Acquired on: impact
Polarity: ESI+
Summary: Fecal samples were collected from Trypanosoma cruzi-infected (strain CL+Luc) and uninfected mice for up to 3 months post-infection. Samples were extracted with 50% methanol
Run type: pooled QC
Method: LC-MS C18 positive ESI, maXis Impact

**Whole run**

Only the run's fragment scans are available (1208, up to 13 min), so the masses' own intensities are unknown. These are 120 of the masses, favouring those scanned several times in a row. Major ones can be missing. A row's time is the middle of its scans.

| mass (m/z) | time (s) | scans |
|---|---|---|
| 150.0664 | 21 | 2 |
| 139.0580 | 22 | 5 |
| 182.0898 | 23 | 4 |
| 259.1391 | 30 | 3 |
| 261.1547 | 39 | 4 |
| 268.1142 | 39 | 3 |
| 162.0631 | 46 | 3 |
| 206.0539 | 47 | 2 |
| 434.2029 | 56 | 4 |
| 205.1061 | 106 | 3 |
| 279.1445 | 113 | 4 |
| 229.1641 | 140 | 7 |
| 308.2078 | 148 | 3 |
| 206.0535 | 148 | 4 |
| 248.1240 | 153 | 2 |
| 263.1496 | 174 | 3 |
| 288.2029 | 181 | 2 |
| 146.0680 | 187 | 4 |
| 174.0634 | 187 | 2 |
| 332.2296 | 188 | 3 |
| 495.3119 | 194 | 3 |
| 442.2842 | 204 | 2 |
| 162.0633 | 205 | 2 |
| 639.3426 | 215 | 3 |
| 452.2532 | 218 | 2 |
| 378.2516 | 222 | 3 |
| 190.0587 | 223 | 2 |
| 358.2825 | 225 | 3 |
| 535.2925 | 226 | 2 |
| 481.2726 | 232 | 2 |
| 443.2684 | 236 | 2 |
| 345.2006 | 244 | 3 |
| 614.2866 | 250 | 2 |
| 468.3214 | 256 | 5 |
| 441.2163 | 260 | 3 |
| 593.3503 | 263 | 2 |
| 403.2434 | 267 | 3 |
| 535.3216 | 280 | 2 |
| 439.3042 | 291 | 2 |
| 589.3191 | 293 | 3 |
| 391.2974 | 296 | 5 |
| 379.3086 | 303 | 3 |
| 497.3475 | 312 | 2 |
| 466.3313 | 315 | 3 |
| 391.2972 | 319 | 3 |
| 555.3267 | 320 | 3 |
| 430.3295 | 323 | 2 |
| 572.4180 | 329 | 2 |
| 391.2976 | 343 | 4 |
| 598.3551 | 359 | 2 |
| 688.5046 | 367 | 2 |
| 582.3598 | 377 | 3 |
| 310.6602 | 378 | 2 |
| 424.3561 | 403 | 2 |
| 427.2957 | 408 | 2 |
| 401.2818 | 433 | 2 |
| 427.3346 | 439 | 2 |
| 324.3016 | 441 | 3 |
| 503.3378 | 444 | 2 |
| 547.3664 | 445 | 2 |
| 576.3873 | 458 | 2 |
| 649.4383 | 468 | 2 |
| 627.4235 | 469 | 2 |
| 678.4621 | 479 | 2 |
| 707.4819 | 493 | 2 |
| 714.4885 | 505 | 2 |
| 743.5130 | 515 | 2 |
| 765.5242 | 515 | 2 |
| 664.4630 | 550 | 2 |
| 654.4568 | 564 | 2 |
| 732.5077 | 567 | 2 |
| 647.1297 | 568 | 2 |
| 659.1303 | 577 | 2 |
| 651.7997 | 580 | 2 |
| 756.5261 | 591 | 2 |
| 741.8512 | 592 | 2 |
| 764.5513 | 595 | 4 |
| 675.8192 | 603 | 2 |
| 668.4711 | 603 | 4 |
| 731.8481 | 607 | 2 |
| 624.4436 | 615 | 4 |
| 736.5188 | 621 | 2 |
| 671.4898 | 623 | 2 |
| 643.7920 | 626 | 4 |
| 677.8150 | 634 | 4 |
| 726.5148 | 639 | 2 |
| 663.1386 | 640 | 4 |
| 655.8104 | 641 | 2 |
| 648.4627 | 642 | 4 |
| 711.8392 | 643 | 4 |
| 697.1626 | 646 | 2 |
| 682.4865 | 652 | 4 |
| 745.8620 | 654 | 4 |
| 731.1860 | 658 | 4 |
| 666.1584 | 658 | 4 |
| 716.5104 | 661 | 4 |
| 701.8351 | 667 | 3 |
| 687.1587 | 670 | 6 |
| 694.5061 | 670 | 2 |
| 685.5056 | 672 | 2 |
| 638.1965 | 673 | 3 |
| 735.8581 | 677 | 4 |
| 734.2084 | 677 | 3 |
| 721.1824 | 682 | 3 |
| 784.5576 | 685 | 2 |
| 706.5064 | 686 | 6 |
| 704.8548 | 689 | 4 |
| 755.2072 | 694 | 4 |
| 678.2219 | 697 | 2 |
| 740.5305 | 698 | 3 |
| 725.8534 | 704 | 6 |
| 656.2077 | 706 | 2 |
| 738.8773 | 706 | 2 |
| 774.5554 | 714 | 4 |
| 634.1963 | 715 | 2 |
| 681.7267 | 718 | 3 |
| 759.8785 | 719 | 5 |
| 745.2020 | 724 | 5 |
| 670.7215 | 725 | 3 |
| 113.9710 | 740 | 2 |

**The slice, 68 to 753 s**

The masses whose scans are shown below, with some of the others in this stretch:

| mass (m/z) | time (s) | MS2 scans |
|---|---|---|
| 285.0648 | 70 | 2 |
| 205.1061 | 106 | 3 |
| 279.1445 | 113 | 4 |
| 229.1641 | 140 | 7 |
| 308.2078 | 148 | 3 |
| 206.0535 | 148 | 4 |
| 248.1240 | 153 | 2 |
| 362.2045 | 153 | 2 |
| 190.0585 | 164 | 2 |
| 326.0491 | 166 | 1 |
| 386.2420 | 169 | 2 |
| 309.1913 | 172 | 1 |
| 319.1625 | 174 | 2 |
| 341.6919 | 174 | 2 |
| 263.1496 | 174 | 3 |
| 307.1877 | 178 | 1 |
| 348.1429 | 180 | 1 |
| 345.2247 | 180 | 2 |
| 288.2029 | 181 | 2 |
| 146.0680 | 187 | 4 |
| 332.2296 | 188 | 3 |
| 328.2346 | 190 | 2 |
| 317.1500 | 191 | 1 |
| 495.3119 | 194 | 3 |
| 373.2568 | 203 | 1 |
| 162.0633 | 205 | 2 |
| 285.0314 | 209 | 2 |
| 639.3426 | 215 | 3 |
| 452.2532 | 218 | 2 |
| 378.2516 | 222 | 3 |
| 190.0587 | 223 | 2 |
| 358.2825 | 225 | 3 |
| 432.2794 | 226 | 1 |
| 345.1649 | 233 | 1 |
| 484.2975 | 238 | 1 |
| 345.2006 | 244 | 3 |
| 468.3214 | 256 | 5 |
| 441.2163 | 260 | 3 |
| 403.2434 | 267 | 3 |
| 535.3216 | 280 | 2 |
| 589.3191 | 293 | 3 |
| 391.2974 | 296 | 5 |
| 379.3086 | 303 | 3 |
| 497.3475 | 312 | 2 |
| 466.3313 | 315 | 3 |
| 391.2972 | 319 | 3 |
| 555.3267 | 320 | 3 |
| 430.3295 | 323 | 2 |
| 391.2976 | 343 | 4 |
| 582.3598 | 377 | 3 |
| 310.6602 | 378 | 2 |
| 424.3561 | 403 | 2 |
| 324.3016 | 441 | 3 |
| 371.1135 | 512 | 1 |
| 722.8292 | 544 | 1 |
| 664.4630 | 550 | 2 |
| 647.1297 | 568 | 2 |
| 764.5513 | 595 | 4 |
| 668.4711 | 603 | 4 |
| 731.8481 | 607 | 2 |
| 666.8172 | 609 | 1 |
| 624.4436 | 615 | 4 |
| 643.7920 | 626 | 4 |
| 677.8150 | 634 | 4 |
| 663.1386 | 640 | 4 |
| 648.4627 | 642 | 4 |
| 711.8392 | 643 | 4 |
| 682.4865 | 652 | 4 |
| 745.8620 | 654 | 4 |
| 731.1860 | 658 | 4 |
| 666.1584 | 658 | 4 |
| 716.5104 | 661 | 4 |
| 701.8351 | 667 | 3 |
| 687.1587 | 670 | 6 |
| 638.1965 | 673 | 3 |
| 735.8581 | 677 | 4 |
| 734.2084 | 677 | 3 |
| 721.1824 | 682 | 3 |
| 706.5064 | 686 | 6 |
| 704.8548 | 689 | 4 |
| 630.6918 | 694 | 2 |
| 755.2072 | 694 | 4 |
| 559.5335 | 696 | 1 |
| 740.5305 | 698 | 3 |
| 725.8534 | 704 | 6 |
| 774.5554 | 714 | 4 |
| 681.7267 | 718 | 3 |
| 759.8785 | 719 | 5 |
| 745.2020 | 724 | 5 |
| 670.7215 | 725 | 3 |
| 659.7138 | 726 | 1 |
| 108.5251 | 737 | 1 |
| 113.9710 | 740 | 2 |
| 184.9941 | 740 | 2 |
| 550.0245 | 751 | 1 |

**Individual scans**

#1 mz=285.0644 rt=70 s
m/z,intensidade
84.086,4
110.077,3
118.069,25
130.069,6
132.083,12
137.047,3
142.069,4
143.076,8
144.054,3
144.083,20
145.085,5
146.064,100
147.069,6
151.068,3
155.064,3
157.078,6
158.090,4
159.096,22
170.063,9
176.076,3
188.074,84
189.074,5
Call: Tentative composition C11H14N2O5P+. Much of the strong signal is not assigned to this ion.

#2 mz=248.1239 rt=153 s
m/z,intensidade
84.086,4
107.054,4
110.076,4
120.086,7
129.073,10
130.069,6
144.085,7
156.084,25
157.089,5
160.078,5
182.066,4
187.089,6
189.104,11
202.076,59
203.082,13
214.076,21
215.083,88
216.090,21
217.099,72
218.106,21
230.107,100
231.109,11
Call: Reads as metal adduct ion. Confidence 0.51.

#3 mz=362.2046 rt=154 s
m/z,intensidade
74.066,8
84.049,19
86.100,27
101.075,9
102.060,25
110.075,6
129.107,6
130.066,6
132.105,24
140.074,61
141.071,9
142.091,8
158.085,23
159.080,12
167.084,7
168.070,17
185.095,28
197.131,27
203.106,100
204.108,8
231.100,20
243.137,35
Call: No annotation.

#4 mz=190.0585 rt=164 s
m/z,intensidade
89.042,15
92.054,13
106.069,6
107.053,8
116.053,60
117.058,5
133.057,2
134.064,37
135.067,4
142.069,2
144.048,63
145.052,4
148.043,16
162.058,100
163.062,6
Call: Reads as aluminium adduct ion (AlC10H11O2+). Confidence 0.58.

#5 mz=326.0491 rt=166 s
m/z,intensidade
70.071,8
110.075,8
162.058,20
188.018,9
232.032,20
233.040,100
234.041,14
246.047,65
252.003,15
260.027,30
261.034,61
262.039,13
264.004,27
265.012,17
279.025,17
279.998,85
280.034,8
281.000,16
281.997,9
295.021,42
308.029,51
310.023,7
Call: Formula candidates: C17H10ClFN3O+ 0.11.

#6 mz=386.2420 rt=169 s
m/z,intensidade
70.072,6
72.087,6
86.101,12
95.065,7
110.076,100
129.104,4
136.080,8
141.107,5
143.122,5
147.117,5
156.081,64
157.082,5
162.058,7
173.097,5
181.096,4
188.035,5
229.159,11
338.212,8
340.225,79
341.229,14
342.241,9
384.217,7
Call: Tentative composition C17H32N5O5+. This ion alone may not settle the call.

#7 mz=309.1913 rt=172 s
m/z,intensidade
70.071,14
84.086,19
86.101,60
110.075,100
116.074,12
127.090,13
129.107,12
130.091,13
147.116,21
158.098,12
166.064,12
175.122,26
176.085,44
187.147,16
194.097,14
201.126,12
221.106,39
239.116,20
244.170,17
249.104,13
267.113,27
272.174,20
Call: Tentative composition C15H25N4O3+. A better scan would help confirm this. Much of the strong signal is not assigned to this ion.

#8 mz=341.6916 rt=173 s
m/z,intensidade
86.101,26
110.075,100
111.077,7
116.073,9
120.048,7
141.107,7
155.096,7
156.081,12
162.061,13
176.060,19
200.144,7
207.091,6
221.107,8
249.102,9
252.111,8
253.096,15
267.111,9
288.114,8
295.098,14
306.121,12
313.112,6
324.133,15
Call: Not annotated.

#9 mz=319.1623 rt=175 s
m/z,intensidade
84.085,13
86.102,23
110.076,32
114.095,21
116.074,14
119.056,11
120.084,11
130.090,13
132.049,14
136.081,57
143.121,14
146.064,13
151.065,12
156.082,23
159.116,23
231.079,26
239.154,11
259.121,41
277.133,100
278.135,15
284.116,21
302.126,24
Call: Tentative composition C12H23N4O6+. The call may need more than this one scan. Much of the strong signal is not assigned to this ion.

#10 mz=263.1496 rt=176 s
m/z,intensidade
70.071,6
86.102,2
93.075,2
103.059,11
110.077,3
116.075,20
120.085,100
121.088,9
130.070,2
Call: Tentative composition C12H23O6+. The call may need more than this one scan. Much of the strong signal is not assigned to this ion.

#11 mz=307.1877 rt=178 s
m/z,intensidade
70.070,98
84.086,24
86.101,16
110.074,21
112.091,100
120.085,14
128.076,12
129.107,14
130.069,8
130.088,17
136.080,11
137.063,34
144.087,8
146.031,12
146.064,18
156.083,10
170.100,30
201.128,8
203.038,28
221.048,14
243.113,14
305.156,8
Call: Unknown.

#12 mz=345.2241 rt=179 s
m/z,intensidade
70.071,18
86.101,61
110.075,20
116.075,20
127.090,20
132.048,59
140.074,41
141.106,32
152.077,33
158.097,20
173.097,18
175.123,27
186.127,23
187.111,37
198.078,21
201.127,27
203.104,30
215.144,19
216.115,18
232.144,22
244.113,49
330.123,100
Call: No confident match or formula.

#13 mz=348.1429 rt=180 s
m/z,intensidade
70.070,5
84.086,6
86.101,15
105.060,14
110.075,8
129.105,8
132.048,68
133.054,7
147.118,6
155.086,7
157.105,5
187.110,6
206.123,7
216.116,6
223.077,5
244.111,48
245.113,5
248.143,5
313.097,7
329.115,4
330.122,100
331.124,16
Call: Not annotated.

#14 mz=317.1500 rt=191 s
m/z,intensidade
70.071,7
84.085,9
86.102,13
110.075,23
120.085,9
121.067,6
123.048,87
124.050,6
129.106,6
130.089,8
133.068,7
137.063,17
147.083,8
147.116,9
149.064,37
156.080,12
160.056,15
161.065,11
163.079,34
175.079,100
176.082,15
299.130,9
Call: Tentative composition C15H22N2NaO4+. This ion alone may not settle the call. Much of the strong signal is not assigned to this ion.

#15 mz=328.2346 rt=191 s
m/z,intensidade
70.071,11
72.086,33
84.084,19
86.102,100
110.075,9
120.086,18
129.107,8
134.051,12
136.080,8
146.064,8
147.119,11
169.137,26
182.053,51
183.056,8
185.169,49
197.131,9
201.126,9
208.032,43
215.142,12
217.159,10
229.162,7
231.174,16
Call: Tentative composition C14H34NO7+. The call may need more than this one scan. Much of the strong signal is not assigned to this ion.

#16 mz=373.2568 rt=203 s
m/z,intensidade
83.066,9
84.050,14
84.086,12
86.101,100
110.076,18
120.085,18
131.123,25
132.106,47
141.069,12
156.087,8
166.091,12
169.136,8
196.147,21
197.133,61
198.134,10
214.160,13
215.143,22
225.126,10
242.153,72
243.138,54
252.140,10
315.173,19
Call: No annotation.

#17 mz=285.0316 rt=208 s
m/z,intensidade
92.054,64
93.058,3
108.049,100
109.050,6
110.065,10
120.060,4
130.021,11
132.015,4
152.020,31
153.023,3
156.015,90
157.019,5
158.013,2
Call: Formula candidates: C7H14N2O6PS+ 0.14.

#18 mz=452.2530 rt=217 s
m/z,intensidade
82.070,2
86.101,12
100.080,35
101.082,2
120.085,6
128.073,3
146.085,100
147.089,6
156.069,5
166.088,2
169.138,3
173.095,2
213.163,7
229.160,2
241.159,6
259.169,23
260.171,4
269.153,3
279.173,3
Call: Tentative composition C20H38NO10+. The call may need more than this one scan. Much of the strong signal is not assigned to this ion.

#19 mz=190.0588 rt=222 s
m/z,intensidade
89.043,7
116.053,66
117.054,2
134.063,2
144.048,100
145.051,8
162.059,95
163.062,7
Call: Reads as aluminium adduct ion (AlC10H11O2+). Confidence 0.58.

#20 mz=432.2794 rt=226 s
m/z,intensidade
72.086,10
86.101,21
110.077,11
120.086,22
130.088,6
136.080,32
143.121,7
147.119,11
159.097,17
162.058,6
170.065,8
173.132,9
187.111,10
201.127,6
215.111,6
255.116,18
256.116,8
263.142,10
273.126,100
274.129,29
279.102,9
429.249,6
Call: Not annotated.

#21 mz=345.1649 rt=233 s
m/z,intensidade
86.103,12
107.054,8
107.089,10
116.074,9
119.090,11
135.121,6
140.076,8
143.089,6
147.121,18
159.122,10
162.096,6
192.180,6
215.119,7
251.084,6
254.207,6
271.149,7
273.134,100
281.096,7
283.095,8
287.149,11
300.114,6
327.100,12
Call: Formula candidates: C19H25N2O2S+ 0.14.

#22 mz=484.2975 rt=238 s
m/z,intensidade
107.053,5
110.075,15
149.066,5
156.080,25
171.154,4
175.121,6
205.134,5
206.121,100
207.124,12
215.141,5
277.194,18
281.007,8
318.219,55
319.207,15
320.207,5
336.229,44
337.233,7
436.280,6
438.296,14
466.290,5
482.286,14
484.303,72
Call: Unassigned.

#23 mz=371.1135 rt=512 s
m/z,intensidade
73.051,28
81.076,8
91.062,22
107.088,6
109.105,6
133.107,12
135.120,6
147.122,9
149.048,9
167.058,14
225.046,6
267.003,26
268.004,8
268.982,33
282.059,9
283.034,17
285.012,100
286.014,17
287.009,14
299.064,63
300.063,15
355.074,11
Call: Reads as siloxane background ion. Confidence 0.95.

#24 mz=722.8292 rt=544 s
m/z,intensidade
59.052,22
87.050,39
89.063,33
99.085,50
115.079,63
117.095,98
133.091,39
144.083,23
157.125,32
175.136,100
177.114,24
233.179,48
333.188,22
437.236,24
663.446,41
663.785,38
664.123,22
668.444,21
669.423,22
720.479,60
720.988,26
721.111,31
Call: No annotation.

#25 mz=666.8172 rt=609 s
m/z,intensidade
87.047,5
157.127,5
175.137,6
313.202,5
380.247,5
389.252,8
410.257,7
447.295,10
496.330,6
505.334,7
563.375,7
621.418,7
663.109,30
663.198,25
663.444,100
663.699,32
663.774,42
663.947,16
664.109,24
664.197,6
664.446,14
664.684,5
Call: Reads as inorganic or metal-containing ion. A better scan would help confirm this. Confidence 0.70.

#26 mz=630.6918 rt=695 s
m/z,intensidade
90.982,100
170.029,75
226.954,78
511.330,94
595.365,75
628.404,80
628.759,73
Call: Reads as inorganic or metal-containing ion. A better scan would help confirm this. Confidence 0.77.

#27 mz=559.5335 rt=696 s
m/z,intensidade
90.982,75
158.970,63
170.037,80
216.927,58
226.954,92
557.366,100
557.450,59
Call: Reads as inorganic or metal-containing ion. A better scan would help confirm this. Confidence 0.76.

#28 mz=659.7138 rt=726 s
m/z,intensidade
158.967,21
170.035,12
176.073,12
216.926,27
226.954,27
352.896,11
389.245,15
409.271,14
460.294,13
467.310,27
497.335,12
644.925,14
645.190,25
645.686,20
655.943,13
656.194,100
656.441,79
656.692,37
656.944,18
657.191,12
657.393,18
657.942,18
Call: Reads as inorganic or metal-containing ion. A better scan would help confirm this. Confidence 0.74.

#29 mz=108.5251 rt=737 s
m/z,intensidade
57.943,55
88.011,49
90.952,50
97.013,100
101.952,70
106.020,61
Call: Reads as inorganic or metal-containing ion. A better scan would help confirm this. Confidence 0.71.

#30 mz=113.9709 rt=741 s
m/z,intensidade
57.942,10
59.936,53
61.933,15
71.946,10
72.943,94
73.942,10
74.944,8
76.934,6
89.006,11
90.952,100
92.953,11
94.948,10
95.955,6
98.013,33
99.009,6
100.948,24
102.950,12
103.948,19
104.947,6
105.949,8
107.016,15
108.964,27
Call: Reads as inorganic or metal-containing ion. Confidence 0.80.

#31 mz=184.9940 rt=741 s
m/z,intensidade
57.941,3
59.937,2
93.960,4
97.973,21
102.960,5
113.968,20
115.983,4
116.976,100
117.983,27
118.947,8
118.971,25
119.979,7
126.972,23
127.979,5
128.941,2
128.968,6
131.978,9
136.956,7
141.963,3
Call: Reads as inorganic or metal-containing ion. Confidence 0.80.

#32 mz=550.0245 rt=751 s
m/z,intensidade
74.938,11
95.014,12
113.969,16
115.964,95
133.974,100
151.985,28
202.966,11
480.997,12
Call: Reads as inorganic or metal-containing ion. A better scan would help confirm this. Confidence 0.75.

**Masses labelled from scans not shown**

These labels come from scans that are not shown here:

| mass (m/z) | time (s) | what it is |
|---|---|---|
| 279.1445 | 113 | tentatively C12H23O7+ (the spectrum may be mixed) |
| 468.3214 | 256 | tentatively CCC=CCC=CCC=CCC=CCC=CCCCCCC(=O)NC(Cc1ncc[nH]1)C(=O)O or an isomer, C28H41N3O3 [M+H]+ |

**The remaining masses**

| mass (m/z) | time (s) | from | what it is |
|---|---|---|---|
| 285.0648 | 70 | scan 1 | tentatively C11H14N2O5P+ (the spectrum may be mixed) |
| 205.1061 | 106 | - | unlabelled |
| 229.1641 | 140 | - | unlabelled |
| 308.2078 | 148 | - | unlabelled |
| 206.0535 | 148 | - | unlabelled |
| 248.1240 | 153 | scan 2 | probably a metal adduct ion |
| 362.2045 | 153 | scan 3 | unlabelled |
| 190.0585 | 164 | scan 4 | probably an aluminium adduct ion |
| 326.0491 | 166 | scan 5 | unlabelled |
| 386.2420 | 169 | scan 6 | tentatively C17H32N5O5+ |
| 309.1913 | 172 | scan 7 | tentatively C15H25N4O3+ (the spectrum may be mixed) |
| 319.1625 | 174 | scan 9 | tentatively C12H23N4O6+ (the spectrum may be mixed) |
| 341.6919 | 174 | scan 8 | unlabelled |
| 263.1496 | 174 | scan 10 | tentatively C12H23O6+ (the spectrum may be mixed) |
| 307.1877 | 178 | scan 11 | unlabelled |
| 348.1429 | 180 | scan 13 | unlabelled |
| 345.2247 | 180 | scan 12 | unlabelled |
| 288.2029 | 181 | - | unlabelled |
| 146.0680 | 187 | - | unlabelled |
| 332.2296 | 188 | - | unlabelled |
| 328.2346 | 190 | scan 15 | tentatively C14H34NO7+ (the spectrum may be mixed) |
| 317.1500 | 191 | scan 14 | tentatively C15H22N2NaO4+ (the spectrum may be mixed) |
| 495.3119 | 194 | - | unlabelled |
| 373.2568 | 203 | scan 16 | unlabelled |
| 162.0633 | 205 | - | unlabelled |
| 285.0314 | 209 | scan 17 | unlabelled |
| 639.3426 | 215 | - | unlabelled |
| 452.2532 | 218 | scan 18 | tentatively C20H38NO10+ (the spectrum may be mixed) |
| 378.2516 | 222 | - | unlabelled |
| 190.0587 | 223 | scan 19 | probably an aluminium adduct ion |
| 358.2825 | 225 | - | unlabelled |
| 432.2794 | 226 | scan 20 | unlabelled |
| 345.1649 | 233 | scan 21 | unlabelled |
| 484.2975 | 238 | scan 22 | unlabelled |
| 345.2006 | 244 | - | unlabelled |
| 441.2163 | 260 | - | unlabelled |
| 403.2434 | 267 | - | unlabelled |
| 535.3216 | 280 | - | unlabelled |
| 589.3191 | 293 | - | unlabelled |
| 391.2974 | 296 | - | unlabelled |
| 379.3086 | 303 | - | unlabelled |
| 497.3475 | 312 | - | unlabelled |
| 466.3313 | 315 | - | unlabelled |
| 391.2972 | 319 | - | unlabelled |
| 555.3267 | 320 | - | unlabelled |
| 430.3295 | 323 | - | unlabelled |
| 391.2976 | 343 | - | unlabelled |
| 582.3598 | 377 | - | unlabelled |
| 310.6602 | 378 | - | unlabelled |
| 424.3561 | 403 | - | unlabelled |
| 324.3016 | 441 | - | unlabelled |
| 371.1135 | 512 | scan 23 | probably a siloxane background ion |
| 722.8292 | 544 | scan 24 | unlabelled |
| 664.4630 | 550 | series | probably an ethoxylated polymer, one of a series 44.026 Da apart in neutral mass |
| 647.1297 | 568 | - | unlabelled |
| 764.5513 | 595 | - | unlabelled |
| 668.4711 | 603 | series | probably an ethoxylated polymer, one of a series 44.026 Da apart in neutral mass |
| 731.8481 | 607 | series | probably an ethoxylated polymer, one of a series 44.026 Da apart in neutral mass |
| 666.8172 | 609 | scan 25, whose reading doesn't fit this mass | unlabelled |
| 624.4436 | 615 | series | probably an ethoxylated polymer, one of a series 44.026 Da apart in neutral mass |
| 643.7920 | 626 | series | probably an ethoxylated polymer, one of a series 44.026 Da apart in neutral mass |
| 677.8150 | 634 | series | probably an ethoxylated polymer, one of a series 44.026 Da apart in neutral mass |
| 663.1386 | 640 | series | probably an ethoxylated polymer, one of a series 44.026 Da apart in neutral mass |
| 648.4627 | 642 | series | probably an ethoxylated polymer, one of a series 44.026 Da apart in neutral mass |
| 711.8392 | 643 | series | probably an ethoxylated polymer, one of a series 44.026 Da apart in neutral mass |
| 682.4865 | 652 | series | probably an ethoxylated polymer, one of a series 44.026 Da apart in neutral mass |
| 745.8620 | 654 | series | probably an ethoxylated polymer, one of a series 44.026 Da apart in neutral mass |
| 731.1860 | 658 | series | probably an ethoxylated polymer, one of a series 44.026 Da apart in neutral mass |
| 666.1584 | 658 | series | probably an ethoxylated polymer, one of a series 44.026 Da apart in neutral mass |
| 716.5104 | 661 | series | probably an ethoxylated polymer, one of a series 44.026 Da apart in neutral mass |
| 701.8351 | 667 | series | probably an ethoxylated polymer, one of a series 44.026 Da apart in neutral mass |
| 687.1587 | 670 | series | probably an ethoxylated polymer, one of a series 44.026 Da apart in neutral mass |
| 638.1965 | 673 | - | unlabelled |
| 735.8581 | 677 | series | probably an ethoxylated polymer, one of a series 44.026 Da apart in neutral mass |
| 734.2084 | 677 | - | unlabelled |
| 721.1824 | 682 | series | probably an ethoxylated polymer, one of a series 44.026 Da apart in neutral mass |
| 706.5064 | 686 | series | probably an ethoxylated polymer, one of a series 44.026 Da apart in neutral mass |
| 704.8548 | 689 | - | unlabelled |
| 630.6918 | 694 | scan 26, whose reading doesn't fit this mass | unlabelled |
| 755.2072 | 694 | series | probably an ethoxylated polymer, one of a series 44.026 Da apart in neutral mass |
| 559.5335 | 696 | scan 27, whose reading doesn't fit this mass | unlabelled |
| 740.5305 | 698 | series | probably an ethoxylated polymer, one of a series 44.026 Da apart in neutral mass |
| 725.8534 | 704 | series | probably an ethoxylated polymer, one of a series 44.026 Da apart in neutral mass |
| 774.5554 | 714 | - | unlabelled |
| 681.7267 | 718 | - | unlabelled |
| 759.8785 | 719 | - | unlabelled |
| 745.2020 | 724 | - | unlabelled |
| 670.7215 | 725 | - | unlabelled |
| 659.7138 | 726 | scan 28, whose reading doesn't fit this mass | unlabelled |
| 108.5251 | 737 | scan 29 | probably an inorganic or metal-containing ion |
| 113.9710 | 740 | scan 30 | probably an inorganic or metal-containing ion |
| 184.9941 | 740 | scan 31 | probably an inorganic or metal-containing ion |
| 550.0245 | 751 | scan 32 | probably an inorganic or metal-containing ion |